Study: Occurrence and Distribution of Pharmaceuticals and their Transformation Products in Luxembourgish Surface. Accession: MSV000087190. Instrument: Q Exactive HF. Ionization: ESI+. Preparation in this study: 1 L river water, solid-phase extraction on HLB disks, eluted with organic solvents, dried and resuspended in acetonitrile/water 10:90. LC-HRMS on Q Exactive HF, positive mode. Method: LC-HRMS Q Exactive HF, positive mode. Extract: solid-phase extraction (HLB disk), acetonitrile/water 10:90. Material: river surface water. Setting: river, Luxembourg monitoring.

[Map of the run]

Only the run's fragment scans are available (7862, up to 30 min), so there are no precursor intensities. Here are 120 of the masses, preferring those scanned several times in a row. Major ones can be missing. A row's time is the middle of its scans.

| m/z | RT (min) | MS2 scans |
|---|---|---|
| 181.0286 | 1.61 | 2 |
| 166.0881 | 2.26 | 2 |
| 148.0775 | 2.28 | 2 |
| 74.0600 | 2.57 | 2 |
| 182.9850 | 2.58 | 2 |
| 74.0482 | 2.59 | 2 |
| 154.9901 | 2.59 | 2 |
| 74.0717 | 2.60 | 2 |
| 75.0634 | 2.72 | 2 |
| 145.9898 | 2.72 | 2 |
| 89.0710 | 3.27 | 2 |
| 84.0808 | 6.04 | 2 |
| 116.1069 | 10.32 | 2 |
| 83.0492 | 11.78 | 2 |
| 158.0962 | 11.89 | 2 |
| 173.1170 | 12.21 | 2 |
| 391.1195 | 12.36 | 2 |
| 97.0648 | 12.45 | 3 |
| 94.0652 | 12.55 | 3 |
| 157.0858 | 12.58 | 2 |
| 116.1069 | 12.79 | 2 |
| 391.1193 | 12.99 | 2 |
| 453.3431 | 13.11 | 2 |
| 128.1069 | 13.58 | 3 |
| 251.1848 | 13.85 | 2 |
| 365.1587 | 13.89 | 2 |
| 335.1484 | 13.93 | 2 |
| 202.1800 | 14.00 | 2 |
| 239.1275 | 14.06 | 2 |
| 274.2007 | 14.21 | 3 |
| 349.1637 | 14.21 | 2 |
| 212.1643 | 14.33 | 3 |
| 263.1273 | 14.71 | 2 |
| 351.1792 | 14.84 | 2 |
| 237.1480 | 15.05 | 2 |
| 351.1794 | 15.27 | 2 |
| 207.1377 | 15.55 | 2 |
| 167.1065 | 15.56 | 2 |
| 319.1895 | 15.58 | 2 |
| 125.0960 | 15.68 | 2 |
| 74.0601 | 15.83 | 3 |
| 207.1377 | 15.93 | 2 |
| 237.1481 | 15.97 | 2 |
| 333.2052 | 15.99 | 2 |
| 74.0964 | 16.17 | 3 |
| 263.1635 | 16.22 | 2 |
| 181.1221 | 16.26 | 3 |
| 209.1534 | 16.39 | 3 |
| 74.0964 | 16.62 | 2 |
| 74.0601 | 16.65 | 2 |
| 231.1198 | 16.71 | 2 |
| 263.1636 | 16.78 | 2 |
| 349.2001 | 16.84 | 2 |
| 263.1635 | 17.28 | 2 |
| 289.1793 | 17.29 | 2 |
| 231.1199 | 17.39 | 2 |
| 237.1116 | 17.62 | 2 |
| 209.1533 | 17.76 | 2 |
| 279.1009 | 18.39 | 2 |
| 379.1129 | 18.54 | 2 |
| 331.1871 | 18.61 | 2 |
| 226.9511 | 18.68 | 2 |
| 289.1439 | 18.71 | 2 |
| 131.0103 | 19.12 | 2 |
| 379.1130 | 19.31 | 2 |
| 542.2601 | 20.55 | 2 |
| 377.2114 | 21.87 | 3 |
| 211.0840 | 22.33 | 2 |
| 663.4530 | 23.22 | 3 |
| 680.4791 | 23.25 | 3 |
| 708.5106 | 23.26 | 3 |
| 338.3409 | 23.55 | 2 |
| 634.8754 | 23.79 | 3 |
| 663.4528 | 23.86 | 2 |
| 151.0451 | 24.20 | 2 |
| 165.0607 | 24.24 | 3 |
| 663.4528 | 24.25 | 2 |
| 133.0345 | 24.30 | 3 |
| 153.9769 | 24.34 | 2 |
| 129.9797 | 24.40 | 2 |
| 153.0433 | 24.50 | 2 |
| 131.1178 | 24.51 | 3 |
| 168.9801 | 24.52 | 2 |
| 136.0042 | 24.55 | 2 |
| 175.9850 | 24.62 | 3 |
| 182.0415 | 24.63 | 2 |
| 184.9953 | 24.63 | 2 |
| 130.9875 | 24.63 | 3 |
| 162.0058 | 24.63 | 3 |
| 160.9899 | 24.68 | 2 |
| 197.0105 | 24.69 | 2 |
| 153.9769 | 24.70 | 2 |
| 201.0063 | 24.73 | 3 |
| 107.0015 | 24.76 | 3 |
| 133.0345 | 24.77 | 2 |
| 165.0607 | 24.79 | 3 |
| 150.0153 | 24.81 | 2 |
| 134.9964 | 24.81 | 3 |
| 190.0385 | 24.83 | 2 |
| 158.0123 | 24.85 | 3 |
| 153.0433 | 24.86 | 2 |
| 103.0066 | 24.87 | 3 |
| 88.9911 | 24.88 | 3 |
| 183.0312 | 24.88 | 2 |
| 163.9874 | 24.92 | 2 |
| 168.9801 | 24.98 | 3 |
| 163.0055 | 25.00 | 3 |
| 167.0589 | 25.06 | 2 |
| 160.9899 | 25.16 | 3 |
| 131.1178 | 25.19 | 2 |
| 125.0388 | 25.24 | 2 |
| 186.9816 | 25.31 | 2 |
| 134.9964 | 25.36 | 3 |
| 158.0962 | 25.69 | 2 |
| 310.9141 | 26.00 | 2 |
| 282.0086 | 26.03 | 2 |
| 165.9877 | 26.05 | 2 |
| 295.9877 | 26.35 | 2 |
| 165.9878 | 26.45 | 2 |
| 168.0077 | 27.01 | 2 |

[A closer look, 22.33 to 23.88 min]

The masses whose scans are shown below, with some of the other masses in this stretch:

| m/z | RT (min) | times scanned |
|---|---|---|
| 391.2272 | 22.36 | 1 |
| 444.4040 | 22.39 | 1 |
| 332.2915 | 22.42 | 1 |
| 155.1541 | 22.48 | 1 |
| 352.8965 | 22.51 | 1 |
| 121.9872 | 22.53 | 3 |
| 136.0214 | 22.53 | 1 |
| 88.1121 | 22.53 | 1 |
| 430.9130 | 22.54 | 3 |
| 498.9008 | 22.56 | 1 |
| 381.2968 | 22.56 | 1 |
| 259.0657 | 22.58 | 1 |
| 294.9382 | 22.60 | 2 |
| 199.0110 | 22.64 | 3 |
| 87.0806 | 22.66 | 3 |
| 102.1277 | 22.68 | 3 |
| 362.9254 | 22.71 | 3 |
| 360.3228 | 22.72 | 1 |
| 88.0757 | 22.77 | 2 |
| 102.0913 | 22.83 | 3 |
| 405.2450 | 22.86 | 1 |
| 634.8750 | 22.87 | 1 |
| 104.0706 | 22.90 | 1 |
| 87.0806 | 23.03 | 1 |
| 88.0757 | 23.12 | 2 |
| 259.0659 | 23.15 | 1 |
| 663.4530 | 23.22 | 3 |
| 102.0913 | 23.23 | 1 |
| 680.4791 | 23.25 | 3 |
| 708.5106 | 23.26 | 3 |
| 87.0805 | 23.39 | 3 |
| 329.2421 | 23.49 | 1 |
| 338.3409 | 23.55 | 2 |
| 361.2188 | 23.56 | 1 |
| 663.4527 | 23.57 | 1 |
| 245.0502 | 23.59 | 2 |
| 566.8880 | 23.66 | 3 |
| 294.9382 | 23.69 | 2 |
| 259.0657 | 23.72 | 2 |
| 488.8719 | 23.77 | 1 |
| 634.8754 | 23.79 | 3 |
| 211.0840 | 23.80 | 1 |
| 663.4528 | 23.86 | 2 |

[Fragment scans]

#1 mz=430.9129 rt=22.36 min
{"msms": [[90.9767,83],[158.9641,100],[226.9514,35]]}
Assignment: Reads as salt cluster ion.

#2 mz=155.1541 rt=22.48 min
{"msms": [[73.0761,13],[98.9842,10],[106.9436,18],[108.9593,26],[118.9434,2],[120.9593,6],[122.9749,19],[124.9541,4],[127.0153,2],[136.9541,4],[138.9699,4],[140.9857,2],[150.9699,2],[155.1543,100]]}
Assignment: Fragments with one fitting formula: 73.0761 C3H9N2+. No confident formula. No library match.

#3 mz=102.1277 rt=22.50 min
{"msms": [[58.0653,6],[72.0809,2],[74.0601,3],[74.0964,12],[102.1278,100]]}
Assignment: Likely Triethylamine, CCN(CC)CC (C6H15N, [M+H]+).
Assigned peaks: 58.0653 C3H8N+ loss of C3H8; 72.0809 C4H10N+ loss of C2H6; 74.0964 C4H12N+ loss of C2H4; 102.1278 C6H16N+ precursor
Ranked candidates for C6H15N [M+H]+: Triethylamine, CCN(CC)CC, p=76%; not listed, p=24%

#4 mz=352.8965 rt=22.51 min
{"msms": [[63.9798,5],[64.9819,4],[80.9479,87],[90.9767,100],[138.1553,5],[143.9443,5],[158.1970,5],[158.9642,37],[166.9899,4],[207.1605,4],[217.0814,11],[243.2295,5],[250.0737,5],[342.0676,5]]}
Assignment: Reads as inorganic or metal-containing ion.

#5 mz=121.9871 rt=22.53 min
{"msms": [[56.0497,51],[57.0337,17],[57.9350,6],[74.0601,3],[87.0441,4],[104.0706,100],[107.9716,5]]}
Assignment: Reads as inorganic or metal-containing ion. This scan alone may not settle the call.

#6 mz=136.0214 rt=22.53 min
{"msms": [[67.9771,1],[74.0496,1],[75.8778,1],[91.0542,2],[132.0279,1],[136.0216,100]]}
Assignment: Best ion formula, uncertain: C7H6NS+.

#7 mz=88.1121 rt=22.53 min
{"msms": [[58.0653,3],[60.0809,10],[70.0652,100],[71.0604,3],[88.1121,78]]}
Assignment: Ion C5H14N+, likely [M+H]+ of C5H13N; structure open.

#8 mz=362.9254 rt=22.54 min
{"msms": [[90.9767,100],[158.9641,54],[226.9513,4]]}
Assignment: Reads as salt cluster ion.

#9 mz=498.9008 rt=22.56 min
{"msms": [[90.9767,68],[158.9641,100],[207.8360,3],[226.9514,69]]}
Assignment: Reads as salt cluster ion.

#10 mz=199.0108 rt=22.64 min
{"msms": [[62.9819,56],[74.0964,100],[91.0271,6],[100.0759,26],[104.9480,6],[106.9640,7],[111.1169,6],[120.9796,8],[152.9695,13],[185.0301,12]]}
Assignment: Reads as inorganic or metal-containing ion.

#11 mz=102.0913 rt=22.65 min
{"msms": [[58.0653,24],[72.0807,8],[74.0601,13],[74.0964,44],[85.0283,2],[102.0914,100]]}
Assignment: Ion formula C5H12NO+; adduct and structure open.
Assigned peaks: 58.0653 C3H8N+ loss of C2H4O; 72.0807 C4H10N+ loss of CH2O; 74.0601 C3H8NO+ loss of C2H4; 74.0964 C4H12N+ loss of CO; 102.0914 C5H12NO+ precursor

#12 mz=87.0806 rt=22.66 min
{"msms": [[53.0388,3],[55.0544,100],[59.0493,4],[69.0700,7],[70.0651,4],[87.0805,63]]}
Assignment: Ion C5H11O+, likely [M+H]+ of C5H10O; structure open.
Assigned peaks: 55.0544 C4H7+ loss of CH4O; 59.0493 C3H7O+ loss of C2H4; 69.0700 C5H9+ loss of H2O; 87.0805 C5H11O+ precursor
Ranked candidates for C5H10O [M+H]+: Pentanal, CCCCC=O, p=6%; 2-Pentanone, CCCC(C)=O, p=5%; Isovaleraldehyde, CC(C)CC=O, p=5%; not listed, p=84%

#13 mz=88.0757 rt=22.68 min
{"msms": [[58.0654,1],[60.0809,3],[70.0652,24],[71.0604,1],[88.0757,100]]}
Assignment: Ion C4H10NO+, likely [M+H]+ of C4H9NO; structure open.
Assigned peaks: 60.0809 C3H10N+ loss of CO; 70.0652 C4H8N+ loss of H2O; 88.0757 C4H10NO+ precursor
Ranked candidates for C4H9NO [M+H]+: Morpholine, C1COCCN1, p=32%; 2-(1-Aziridinyl)ethanol, OCCN1CC1, p=9%; Dimethylacetamide, CC(=O)N(C)C, p=4%; not listed, p=55%

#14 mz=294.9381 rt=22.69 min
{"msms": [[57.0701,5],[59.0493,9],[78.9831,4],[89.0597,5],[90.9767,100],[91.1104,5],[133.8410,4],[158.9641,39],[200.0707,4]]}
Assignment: Reads as salt cluster ion.

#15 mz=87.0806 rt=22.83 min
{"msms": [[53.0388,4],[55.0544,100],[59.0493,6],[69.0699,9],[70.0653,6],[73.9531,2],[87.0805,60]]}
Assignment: Ion C5H11O+, likely [M+H]+ of C5H10O; structure open. Likely class: Organooxygen compounds.
Assigned peaks: 55.0544 C4H7+ loss of CH4O; 59.0493 C3H7O+ loss of C2H4; 69.0699 C5H9+ loss of H2O; 87.0805 C5H11O+ precursor
Ranked candidates for C5H10O [M+H]+: Pentanal, CCCCC=O, p=6%; 2-Pentanone, CCCC(C)=O, p=5%; Isovaleraldehyde, CC(C)CC=O, p=5%; not listed, p=84%

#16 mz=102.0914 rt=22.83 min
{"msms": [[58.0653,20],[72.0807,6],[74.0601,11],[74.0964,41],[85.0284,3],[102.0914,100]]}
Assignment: Ion formula C5H12NO+; adduct and structure open.
Assigned peaks: 58.0653 C3H8N+ loss of C2H4O; 72.0807 C4H10N+ loss of CH2O; 74.0601 C3H8NO+ loss of C2H4; 74.0964 C4H12N+ loss of CO; 102.0914 C5H12NO+ precursor

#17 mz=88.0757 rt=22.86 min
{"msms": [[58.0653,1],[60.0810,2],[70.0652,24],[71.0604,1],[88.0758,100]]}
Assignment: Ion C4H10NO+, likely [M+H]+ of C4H9NO; structure open.
Assigned peaks: 60.0810 C3H10N+ loss of CO; 70.0652 C4H8N+ loss of H2O; 88.0758 C4H10NO+ precursor
Ranked candidates for C4H9NO [M+H]+: Morpholine, C1COCCN1, p=32%; 2-(1-Aziridinyl)ethanol, OCCN1CC1, p=9%; Dimethylacetamide, CC(=O)N(C)C, p=4%; not listed, p=55%

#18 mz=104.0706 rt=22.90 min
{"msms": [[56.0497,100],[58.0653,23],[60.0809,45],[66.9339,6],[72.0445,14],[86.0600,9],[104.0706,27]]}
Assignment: Ion formula C4H10NO2+; adduct and structure open.
Assigned peaks: 56.0497 C3H6N+ loss of CH4O2; 58.0653 C3H8N+ loss of CH2O2; 60.0809 C3H10N+ loss of CO2; 72.0445 C3H6NO+ loss of CH4O; 86.0600 C4H8NO+ loss of H2O; 104.0706 C4H10NO2+ precursor

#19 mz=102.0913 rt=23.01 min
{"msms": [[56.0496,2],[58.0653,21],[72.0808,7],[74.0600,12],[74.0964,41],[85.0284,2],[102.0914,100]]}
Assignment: Ion formula C5H12NO+; adduct and structure open.
Assigned peaks: 56.0496 C3H6N+ loss of C2H6O; 58.0653 C3H8N+ loss of C2H4O; 72.0808 C4H10N+ loss of CH2O; 74.0600 C3H8NO+ loss of C2H4; 74.0964 C4H12N+ loss of CO; 102.0914 C5H12NO+ precursor

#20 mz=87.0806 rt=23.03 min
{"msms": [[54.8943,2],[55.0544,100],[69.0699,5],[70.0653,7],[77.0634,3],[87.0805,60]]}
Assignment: Ion C5H11O+, likely [M+H]+ of C5H10O; structure open.
Assigned peaks: 55.0544 C4H7+ loss of CH4O; 69.0699 C5H9+ loss of H2O; 87.0805 C5H11O+ precursor
Ranked candidates for C5H10O [M+H]+: Pentanal, CCCCC=O, p=6%; 2-Pentanone, CCCC(C)=O, p=5%; Isovaleraldehyde, CC(C)CC=O, p=5%; not listed, p=84%

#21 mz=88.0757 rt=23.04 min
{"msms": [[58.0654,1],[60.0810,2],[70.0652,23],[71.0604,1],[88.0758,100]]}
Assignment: Ion C4H10NO+, likely [M+H]+ of C4H9NO; structure open.
Assigned peaks: 60.0810 C3H10N+ loss of CO; 70.0652 C4H8N+ loss of H2O; 88.0758 C4H10NO+ precursor
Ranked candidates for C4H9NO [M+H]+: Morpholine, C1COCCN1, p=32%; 2-(1-Aziridinyl)ethanol, OCCN1CC1, p=9%; Dimethylacetamide, CC(=O)N(C)C, p=4%; not listed, p=55%

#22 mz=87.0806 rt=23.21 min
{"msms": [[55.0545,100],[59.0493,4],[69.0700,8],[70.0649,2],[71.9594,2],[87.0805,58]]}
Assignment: Ion C5H11O+, likely [M+H]+ of C5H10O; structure open. Likely class: Organooxygen compounds.
Assigned peaks: 55.0545 C4H7+ loss of CH4O; 59.0493 C3H7O+ loss of C2H4; 69.0700 C5H9+ loss of H2O; 87.0805 C5H11O+ precursor
Ranked candidates for C5H10O [M+H]+: Pentanal, CCCCC=O, p=6%; 2-Pentanone, CCCC(C)=O, p=5%; Isovaleraldehyde, CC(C)CC=O, p=5%; not listed, p=84%

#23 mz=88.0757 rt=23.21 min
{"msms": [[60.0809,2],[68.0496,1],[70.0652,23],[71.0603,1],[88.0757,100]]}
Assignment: Ion C4H10NO+, likely [M+H]+ of C4H9NO; structure open.
Assigned peaks: 60.0809 C3H10N+ loss of CO; 70.0652 C4H8N+ loss of H2O; 88.0757 C4H10NO+ precursor
Ranked candidates for C4H9NO [M+H]+: Morpholine, C1COCCN1, p=33%; 2-(1-Aziridinyl)ethanol, OCCN1CC1, p=6%; not listed, p=61%

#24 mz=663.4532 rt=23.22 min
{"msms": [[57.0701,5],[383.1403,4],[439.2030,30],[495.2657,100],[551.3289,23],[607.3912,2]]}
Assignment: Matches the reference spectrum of Tris(2,4-di-tert-butylphenyl)phosphate. Formula C42H63O4P, ion [M+H]+, structure CC(C)(C)c1ccc(OP(=O)(Oc2ccc(C(C)(C)C)cc2C(C)(C)C)Oc2ccc(C(C)(C)C)cc2C(C)(C)C)c(C(C)(C)C)c1.
Assigned peaks: 383.1403 C22H24O4P+; 439.2030 C26H32O4P+; 495.2657 C30H40O4P+; 551.3289 C34H48O4P+; 607.3912 C38H56O4P+ loss of C4H8

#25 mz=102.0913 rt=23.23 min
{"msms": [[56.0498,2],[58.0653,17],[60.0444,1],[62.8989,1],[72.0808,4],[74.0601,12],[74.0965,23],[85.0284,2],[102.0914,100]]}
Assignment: Ion formula C5H12NO+; adduct and structure open.
Assigned peaks: 56.0498 C3H6N+ loss of C2H6O; 58.0653 C3H8N+ loss of C2H4O; 60.0444 C2H6NO+ loss of C3H6; 72.0808 C4H10N+ loss of CH2O; 74.0601 C3H8NO+ loss of C2H4; 74.0965 C4H12N+ loss of CO; 102.0914 C5H12NO+ precursor

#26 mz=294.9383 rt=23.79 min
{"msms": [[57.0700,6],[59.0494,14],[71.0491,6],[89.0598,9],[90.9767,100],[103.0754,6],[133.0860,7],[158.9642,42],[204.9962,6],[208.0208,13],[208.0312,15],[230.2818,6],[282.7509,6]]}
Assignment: Reads as salt cluster ion.

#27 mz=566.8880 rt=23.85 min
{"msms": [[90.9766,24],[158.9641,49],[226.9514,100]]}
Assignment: Reads as salt cluster ion.

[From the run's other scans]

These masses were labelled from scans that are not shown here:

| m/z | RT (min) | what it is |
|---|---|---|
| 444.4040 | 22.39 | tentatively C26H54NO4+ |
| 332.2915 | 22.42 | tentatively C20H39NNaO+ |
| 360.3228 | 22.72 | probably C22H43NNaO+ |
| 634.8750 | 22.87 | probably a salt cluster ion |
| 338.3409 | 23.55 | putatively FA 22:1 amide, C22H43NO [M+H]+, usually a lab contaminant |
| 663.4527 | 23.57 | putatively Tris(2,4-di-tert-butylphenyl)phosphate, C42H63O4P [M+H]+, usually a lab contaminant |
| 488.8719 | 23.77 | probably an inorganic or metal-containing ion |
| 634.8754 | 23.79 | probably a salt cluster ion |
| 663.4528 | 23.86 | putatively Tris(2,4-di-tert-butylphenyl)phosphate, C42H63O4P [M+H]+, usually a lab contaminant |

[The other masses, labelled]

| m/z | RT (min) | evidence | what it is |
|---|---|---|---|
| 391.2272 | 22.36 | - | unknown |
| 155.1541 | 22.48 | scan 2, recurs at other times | unknown (perhaps background, or a peak's tail) |
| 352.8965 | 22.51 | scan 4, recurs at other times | probably an inorganic or metal-containing ion (perhaps background, or a peak's tail) |
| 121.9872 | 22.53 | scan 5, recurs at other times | probably an inorganic or metal-containing ion (perhaps background, or a peak's tail) |
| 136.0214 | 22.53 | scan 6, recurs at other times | tentatively C7H6NS+ (perhaps background, or a peak's tail) |
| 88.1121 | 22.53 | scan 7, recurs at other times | probably C5H13N [M+H]+ (perhaps background, or a peak's tail) |
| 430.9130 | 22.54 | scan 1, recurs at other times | probably a salt cluster ion (perhaps background, or a peak's tail) |
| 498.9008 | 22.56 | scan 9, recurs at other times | probably a salt cluster ion (perhaps background, or a peak's tail) |
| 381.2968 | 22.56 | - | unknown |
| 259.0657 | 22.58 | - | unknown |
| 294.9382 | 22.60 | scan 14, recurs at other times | probably a salt cluster ion (perhaps background, or a peak's tail) |
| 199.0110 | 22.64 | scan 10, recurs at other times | probably an inorganic or metal-containing ion (perhaps background, or a peak's tail) |
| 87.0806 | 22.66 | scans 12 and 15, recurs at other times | probably C5H10O [M+H]+ (perhaps background, or a peak's tail) |
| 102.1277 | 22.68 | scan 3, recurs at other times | likely Triethylamine, C6H15N [M+H]+, usually a lab contaminant (perhaps background, or a peak's tail) |
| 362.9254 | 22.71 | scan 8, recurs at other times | probably a salt cluster ion (perhaps background, or a peak's tail) |
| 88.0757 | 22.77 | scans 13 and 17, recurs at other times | probably C4H9NO [M+H]+ (perhaps background, or a peak's tail) |
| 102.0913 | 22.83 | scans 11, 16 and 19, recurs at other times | C5H12NO+ (perhaps background, or a peak's tail) |
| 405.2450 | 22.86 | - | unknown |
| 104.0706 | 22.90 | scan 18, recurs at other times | C4H10NO2+ (perhaps background, or a peak's tail) |
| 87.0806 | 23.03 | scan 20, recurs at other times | probably C5H10O [M+H]+ (perhaps background, or a peak's tail) |
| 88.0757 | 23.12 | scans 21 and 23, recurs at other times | probably C4H9NO [M+H]+ (perhaps background, or a peak's tail) |
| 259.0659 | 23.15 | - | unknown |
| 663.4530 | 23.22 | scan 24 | putatively Tris(2,4-di-tert-butylphenyl)phosphate, C42H63O4P [M+H]+, usually a lab contaminant |
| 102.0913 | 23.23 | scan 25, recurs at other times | C5H12NO+ (perhaps background, or a peak's tail) |
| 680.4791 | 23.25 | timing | probably [M+NH4]+ of the molecule that gives 663.4530 (putatively Tris(2,4-di-tert-butylphenyl)phosphate), usually a lab contaminant |
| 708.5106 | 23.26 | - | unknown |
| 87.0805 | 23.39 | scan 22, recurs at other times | probably C5H10O [M+H]+ (perhaps background, or a peak's tail) |
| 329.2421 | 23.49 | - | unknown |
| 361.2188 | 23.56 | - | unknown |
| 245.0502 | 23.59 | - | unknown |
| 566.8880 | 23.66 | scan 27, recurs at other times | probably a salt cluster ion (perhaps background, or a peak's tail) |
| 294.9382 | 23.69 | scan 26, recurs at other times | probably a salt cluster ion (perhaps background, or a peak's tail) |
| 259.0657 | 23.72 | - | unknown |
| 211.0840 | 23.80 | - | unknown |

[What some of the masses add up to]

- At 23.22 min, 2 masses probably come from one molecule, putatively Tris(2,4-di-tert-butylphenyl)phosphate (C42H63O4P), usually a lab contaminant: 663.4530 [M+H]+ and 680.4791 [M+NH4]+.